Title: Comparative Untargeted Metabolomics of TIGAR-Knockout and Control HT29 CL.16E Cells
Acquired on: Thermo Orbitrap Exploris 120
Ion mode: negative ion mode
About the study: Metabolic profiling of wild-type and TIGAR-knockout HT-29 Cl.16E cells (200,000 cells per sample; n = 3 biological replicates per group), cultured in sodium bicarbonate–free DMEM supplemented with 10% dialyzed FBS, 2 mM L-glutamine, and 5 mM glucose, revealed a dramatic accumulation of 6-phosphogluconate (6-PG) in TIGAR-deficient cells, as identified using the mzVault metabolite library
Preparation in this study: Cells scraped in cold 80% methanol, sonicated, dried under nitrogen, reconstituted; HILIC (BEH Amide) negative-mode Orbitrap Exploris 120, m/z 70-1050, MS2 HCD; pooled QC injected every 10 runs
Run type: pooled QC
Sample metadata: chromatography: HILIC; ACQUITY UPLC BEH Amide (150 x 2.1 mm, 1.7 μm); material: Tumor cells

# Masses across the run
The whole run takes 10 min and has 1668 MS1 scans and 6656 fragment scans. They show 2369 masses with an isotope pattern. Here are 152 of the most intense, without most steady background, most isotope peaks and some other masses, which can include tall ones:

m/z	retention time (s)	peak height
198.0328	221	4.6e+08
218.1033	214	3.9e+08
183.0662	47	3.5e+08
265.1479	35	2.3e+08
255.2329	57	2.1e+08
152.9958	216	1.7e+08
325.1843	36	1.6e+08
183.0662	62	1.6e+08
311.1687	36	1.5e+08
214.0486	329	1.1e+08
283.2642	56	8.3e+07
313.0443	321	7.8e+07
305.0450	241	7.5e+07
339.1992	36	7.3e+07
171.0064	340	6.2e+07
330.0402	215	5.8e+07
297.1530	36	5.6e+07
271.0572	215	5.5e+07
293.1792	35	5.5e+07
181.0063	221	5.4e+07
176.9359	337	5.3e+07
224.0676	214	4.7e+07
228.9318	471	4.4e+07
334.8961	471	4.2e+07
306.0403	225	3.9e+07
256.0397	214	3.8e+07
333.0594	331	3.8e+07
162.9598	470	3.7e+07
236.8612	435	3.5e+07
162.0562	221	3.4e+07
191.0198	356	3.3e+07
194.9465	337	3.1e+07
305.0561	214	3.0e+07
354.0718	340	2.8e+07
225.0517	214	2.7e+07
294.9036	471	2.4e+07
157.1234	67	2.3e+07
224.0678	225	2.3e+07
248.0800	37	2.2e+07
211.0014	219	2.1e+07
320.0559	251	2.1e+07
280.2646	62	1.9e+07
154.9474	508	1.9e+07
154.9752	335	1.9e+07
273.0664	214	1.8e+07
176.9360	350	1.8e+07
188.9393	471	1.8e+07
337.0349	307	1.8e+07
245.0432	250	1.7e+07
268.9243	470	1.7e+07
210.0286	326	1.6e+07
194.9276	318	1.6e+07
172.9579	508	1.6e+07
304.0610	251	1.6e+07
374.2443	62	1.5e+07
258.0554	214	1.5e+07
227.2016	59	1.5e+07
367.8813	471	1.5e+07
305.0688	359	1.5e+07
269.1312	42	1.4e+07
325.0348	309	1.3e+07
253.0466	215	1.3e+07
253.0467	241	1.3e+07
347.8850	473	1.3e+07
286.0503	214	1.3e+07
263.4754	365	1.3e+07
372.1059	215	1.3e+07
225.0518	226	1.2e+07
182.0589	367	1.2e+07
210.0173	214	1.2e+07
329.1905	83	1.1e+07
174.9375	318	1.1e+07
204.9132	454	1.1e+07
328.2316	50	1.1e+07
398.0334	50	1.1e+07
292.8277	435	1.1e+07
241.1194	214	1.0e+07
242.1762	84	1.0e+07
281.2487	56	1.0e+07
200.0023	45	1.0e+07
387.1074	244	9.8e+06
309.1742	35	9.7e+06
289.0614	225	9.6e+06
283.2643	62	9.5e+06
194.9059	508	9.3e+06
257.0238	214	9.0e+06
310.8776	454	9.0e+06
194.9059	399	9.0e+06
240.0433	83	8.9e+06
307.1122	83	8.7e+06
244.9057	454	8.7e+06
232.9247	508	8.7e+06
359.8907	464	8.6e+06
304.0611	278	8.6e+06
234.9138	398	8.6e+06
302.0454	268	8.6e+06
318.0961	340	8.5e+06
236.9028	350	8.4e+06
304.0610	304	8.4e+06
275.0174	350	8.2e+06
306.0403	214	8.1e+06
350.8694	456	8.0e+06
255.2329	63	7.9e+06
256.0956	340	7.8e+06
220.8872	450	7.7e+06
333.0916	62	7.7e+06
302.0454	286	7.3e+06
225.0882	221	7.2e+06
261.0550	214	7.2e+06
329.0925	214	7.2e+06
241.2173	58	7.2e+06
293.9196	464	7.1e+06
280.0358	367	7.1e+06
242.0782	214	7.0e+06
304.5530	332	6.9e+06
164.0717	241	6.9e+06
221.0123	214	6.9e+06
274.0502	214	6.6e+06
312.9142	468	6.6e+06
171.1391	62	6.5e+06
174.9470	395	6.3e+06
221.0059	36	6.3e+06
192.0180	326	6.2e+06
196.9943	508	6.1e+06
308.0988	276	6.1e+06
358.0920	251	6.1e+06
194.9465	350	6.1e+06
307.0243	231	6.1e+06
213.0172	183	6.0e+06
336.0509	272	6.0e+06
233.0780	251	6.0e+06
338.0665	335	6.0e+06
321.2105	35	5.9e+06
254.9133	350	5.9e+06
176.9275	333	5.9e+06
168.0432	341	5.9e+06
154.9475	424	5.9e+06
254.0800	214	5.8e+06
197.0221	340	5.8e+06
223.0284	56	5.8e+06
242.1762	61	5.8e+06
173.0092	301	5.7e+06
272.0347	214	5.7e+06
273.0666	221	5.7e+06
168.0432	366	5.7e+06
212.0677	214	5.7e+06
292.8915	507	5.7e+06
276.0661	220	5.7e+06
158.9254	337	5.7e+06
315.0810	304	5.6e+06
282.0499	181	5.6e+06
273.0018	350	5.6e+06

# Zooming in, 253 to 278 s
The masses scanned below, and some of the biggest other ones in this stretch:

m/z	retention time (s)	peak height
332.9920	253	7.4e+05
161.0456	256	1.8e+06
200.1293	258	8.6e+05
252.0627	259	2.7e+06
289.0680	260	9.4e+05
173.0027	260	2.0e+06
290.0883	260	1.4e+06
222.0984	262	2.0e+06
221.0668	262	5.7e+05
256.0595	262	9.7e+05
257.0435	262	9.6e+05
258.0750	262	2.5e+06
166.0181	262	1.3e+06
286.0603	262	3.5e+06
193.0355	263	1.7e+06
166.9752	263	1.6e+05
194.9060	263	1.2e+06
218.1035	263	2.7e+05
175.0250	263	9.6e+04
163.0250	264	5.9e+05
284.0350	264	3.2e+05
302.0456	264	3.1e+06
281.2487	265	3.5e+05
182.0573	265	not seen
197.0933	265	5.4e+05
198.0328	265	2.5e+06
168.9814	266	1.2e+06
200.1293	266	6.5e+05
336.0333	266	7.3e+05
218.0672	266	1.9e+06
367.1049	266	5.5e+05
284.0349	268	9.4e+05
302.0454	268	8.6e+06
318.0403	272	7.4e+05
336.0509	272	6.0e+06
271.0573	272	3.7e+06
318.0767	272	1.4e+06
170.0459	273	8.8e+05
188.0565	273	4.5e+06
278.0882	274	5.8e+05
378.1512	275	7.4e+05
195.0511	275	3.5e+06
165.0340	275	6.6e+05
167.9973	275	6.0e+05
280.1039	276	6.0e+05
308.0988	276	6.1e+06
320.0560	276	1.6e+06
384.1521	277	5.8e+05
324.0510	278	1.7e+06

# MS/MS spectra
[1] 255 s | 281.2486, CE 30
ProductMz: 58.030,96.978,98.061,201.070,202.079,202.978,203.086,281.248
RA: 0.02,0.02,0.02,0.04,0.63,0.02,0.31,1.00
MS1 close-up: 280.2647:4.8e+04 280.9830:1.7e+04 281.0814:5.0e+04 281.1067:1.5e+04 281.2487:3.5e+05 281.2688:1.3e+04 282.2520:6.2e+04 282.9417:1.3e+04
The ion is C18H33O2-.

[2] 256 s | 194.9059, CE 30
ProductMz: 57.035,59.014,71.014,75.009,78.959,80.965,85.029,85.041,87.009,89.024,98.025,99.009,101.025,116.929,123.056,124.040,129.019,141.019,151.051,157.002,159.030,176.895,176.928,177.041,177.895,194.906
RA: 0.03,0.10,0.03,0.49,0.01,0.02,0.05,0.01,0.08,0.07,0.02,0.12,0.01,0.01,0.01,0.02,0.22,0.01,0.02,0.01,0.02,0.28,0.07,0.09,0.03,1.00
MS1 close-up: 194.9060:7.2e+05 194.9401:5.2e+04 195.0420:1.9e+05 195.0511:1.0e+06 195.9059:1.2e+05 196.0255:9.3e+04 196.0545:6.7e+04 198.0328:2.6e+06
Losses from the precursor: H2O to 176.895. The spectrum may be mixed.

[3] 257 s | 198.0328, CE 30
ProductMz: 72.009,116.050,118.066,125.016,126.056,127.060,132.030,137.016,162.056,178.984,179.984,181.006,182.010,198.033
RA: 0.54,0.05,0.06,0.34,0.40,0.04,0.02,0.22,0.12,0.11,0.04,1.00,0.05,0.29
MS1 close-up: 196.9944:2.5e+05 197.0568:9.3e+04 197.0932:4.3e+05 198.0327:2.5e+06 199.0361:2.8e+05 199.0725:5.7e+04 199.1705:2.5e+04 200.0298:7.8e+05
Likely formula C9H10ClNO2 ([M-H]-, ion C9H9ClNO2-). Class: Carboxylic acids and derivatives.
Peak assignments:
72.009 C2H2NO2-
116.050 C8H6N- loss of CH3ClO2
118.066 C8H8N- loss of CHClO2
125.016 C7H6Cl- loss of C2H3NO2
126.056 C6H8NO2- loss of C3HCl
137.016 C8H6Cl- loss of CH3NO2
162.056 C9H8NO2- loss of HCl
181.006 C9H6ClO2- loss of NH3
198.033 precursor
Ranked candidates for C9H10ClNO2 [M-H]-:
2-Chloro-phenylalanine, NC(Cc1ccccc1Cl)C(=O)O, p=59%
3-chloro-phenylalanine, NC(Cc1cccc(Cl)c1)C(=O)O, p=4%
something else, p=37%

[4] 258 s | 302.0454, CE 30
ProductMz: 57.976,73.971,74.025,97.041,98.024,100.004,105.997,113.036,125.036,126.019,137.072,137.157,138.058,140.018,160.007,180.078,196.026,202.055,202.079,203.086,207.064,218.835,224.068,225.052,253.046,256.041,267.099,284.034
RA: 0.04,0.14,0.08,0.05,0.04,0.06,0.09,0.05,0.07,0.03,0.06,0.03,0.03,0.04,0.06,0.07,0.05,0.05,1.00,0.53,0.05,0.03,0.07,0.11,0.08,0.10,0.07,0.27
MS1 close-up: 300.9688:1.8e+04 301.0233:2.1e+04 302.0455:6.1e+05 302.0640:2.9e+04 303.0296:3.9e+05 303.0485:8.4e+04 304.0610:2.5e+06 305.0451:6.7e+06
The ion is C10H12N3O6S-. This scan alone may not settle the call. Some main peaks are unassigned, so the spectrum may be mixed.

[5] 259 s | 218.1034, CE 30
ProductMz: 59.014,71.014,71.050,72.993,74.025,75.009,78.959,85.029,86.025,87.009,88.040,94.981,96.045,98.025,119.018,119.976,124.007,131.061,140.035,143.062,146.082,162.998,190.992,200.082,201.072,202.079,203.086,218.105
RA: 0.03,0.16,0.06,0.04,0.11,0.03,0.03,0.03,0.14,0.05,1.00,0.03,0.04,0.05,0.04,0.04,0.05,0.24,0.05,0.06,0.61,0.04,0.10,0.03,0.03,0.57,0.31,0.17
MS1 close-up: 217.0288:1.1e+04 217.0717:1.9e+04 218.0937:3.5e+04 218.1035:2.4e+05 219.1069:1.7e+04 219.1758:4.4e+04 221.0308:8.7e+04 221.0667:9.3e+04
Likely formula C9H17NO5 ([M-H]-, ion C9H16NO5-).
Peak assignments:
71.014 C3H3O2-
71.050 C4H7O-
74.025 C2H4NO2-
86.025 C3H4NO2-
87.009 C3H3O3-
88.040 C3H6NO2-
96.045 C5H6NO-
98.025 C4H4NO2-
140.035 C6H6NO3-
146.082 C6H12NO3- loss of C3H4O2
218.105 precursor
Ranked candidates for C9H17NO5 [M-H]-:
pantothenic acid, CC(C)(CO)C(O)C(=O)NCCC(=O)O, p=17%
something else, p=83%

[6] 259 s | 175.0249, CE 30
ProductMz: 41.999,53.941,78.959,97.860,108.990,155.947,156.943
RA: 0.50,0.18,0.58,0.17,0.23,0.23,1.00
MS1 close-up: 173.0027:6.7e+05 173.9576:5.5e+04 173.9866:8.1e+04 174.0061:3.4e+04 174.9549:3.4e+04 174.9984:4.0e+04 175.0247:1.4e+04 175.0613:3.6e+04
Likely inorganic or metal-containing ion. The spectrum may be mixed.

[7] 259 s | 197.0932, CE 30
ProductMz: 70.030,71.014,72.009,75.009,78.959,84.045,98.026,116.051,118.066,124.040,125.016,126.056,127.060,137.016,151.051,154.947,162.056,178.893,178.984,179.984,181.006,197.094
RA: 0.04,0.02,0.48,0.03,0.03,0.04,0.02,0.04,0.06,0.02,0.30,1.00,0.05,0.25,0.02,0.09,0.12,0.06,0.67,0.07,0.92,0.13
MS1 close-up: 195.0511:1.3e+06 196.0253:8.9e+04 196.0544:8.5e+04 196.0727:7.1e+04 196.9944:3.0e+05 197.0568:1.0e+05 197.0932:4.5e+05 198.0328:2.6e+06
Fragments with one fitting formula: 126.056 C6H8NO2-, 118.066 C8H8N-, 72.009 C2H2NO2-. The spectrum may be mixed.

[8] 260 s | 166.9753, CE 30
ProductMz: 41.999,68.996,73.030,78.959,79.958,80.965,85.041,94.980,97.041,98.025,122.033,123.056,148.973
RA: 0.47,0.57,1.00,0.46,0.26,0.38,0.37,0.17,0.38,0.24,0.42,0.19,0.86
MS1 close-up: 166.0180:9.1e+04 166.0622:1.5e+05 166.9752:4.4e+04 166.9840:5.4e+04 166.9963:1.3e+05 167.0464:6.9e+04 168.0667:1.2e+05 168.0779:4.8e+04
No annotation. The spectrum may be mixed.

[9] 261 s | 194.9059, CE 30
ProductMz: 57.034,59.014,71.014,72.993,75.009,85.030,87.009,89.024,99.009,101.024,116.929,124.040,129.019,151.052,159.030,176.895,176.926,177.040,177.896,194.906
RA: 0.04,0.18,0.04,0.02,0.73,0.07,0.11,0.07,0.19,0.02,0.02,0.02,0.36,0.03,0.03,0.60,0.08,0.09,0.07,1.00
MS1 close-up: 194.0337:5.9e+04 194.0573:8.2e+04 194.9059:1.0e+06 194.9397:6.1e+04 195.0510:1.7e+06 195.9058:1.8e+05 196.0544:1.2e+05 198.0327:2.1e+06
Losses from the precursor: H2O to 176.895. The spectrum may be mixed.

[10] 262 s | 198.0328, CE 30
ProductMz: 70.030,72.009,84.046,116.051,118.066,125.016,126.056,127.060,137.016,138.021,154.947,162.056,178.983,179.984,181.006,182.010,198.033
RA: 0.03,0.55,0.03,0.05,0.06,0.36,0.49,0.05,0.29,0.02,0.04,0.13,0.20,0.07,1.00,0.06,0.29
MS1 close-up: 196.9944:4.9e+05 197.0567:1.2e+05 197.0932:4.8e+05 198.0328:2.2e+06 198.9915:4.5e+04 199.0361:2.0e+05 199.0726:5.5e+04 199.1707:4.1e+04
Likely formula C9H10ClNO2 ([M-H]-, ion C9H9ClNO2-).
Peak assignments:
72.009 C2H2NO2-
116.051 C8H6N- loss of CH3ClO2
118.066 C8H8N- loss of CHClO2
125.016 C7H6Cl- loss of C2H3NO2
126.056 C6H8NO2- loss of C3HCl
137.016 C8H6Cl- loss of CH3NO2
162.056 C9H8NO2- loss of HCl
181.006 C9H6ClO2- loss of NH3
198.033 precursor
Ranked candidates for C9H10ClNO2 [M-H]-:
2-Chloro-phenylalanine, NC(Cc1ccccc1Cl)C(=O)O, p=59%
3-chloro-phenylalanine, NC(Cc1cccc(Cl)c1)C(=O)O, p=4%
something else, p=37%

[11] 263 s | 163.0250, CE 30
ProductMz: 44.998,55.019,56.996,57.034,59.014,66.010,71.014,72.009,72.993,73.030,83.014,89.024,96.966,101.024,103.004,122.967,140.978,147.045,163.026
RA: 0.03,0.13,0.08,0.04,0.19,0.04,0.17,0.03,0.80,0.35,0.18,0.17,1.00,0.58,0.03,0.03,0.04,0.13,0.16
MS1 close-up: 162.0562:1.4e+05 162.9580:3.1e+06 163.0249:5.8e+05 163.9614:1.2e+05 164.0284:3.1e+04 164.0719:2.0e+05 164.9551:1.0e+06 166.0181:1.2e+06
Likely formula C5H8O6 ([M-H]-, ion C5H7O6-). The spectrum may be mixed.
Peak assignments:
55.019 C3H3O-
59.014 C2H3O2-
71.014 C3H3O2- loss of C2H4O4
72.993 C2HO3- loss of C3H6O3
73.030 C3H5O2- loss of C2H2O4
83.014 C4H3O2- loss of CH4O4
89.024 C3H5O3- loss of C2H2O3
101.024 C4H5O3- loss of CH2O3
163.026 precursor

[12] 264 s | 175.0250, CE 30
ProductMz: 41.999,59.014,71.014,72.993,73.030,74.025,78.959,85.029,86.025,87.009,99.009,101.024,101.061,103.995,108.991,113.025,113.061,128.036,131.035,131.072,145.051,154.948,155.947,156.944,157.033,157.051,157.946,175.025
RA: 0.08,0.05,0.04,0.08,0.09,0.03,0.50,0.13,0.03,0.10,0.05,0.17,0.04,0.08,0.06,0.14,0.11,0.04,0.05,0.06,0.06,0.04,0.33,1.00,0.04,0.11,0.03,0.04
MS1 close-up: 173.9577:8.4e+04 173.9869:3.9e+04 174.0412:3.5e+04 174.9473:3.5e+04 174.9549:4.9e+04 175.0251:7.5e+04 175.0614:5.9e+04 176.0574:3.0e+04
Likely inorganic or metal-containing ion. The spectrum may be mixed.

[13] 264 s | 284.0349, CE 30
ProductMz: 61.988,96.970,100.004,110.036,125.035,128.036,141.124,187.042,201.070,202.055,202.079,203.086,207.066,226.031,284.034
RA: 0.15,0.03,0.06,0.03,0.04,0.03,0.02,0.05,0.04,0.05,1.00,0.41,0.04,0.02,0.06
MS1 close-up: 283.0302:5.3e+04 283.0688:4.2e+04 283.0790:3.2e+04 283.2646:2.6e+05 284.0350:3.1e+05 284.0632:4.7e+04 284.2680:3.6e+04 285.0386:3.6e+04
Comes out with scan 4, which has this ion among its fragments, so it may be a piece formed before the scan. From this scan alone: The ion is C10H10N3O5S-. Another ion of the same compound would help confirm this. Some main peaks are unassigned, so the spectrum may be mixed. The spectrum may be mixed.

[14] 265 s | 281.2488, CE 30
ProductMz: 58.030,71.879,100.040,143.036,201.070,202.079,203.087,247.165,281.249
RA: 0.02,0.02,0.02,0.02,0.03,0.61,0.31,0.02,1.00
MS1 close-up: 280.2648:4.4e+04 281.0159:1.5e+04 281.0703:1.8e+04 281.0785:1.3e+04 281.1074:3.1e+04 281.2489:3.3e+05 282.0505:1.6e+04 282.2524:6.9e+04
The ion is C18H33O2-.

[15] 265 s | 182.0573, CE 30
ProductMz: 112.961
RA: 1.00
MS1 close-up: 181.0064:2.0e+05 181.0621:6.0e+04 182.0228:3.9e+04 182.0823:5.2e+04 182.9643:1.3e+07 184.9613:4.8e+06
Ion formula probably C7H8N3O3-. Another ion of the same compound would help confirm this. Some main peaks are unassigned, so the spectrum may be mixed.

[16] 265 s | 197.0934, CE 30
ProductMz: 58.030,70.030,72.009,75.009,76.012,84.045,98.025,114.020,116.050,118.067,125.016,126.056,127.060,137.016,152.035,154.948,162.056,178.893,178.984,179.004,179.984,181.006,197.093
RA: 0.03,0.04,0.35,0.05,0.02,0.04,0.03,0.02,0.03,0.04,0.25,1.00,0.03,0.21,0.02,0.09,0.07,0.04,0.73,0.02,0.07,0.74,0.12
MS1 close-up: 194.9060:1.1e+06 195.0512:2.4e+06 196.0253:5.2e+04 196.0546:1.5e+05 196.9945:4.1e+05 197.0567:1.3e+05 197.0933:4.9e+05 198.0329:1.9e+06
Fragments with one fitting formula: 126.056 C6H8NO2-, 72.009 C2H2NO2-. The spectrum may be mixed.

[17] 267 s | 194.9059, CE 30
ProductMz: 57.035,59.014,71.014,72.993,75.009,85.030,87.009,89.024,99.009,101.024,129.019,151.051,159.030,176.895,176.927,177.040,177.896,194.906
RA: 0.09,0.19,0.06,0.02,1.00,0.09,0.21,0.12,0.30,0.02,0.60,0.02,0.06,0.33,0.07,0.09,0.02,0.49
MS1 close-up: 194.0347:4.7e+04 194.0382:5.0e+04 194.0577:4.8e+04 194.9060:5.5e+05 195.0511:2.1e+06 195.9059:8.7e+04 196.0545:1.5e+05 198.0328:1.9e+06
Losses from the precursor: H2O to 176.895. The spectrum may be mixed.

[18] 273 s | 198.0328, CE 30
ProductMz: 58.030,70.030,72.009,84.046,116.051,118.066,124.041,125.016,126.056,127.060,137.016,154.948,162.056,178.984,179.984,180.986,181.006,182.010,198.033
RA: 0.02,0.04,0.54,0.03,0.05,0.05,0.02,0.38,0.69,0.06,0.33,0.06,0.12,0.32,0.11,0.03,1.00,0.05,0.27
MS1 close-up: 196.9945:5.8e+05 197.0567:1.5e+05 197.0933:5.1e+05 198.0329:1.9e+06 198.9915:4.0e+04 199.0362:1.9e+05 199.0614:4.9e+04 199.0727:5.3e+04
Likely formula C9H10ClNO2 ([M-H]-, ion C9H9ClNO2-). Class: Carboxylic acids and derivatives.
Peak assignments:
72.009 C2H2NO2-
116.051 C8H6N- loss of CH3ClO2
118.066 C8H8N- loss of CHClO2
125.016 C7H6Cl- loss of C2H3NO2
126.056 C6H8NO2- loss of C3HCl
137.016 C8H6Cl- loss of CH3NO2
162.056 C9H8NO2- loss of HCl
181.006 C9H6ClO2- loss of NH3
198.033 precursor
Ranked candidates for C9H10ClNO2 [M-H]-:
2-Chloro-phenylalanine, NC(Cc1ccccc1Cl)C(=O)O, p=59%
3-chloro-phenylalanine, NC(Cc1cccc(Cl)c1)C(=O)O, p=4%
something else, p=37%

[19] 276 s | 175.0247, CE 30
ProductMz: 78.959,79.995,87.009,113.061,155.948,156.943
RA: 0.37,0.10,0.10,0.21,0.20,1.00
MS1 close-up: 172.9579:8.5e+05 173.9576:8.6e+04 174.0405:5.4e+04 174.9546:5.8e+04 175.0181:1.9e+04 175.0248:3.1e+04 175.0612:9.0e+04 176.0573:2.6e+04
Likely inorganic or metal-containing ion. The spectrum may be mixed.

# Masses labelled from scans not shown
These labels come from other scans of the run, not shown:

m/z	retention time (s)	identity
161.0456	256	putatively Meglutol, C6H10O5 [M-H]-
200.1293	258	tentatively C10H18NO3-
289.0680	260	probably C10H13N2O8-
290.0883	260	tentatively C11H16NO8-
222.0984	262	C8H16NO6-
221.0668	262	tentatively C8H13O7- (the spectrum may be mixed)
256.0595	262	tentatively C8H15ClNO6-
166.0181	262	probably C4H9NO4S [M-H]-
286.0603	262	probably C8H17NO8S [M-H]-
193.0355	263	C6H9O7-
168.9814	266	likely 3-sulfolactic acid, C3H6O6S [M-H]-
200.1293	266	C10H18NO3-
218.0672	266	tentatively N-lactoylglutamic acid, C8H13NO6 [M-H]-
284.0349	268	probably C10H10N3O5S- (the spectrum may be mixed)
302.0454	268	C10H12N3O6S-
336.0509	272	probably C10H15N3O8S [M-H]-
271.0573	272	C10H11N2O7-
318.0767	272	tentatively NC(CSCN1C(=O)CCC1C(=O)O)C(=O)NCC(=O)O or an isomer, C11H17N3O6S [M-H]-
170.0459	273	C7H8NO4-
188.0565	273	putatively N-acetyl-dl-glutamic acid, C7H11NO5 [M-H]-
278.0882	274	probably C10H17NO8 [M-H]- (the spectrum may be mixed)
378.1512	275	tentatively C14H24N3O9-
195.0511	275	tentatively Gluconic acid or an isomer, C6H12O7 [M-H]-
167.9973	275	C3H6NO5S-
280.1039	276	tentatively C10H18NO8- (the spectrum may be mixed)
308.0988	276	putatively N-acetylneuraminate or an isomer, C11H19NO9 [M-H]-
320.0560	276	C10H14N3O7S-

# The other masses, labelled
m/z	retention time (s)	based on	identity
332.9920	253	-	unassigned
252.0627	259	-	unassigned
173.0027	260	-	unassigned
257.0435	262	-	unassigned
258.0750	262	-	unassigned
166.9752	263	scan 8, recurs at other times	unassigned (perhaps background, or a peak's tail)
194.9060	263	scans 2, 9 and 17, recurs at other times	unassigned (perhaps background, or a peak's tail)
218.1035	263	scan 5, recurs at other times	probably C9H17NO5 [M-H]- (perhaps background, or a peak's tail)
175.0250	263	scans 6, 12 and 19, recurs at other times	probably an inorganic or metal-containing ion (perhaps background, or a peak's tail)
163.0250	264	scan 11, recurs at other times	probably C5H8O6 [M-H]- (the spectrum may be mixed) (perhaps background, or a peak's tail)
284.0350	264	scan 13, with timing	C10H10N3O5S-, probably an in-source fragment of the molecule that gives 302.0456 (C10H12N3O6S-)
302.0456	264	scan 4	probably C10H12N3O6S- (the spectrum may be mixed)
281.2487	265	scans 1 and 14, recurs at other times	probably C18H33O2- (perhaps background, or a peak's tail)
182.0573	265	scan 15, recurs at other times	tentatively C7H8N3O3- (the spectrum may be mixed) (not in the survey scan, so doubtful) (perhaps background, or a peak's tail)
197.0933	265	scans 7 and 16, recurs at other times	unassigned (perhaps background, or a peak's tail)
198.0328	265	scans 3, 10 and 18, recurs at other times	probably C9H10ClNO2 [M-H]- (perhaps background, or a peak's tail)
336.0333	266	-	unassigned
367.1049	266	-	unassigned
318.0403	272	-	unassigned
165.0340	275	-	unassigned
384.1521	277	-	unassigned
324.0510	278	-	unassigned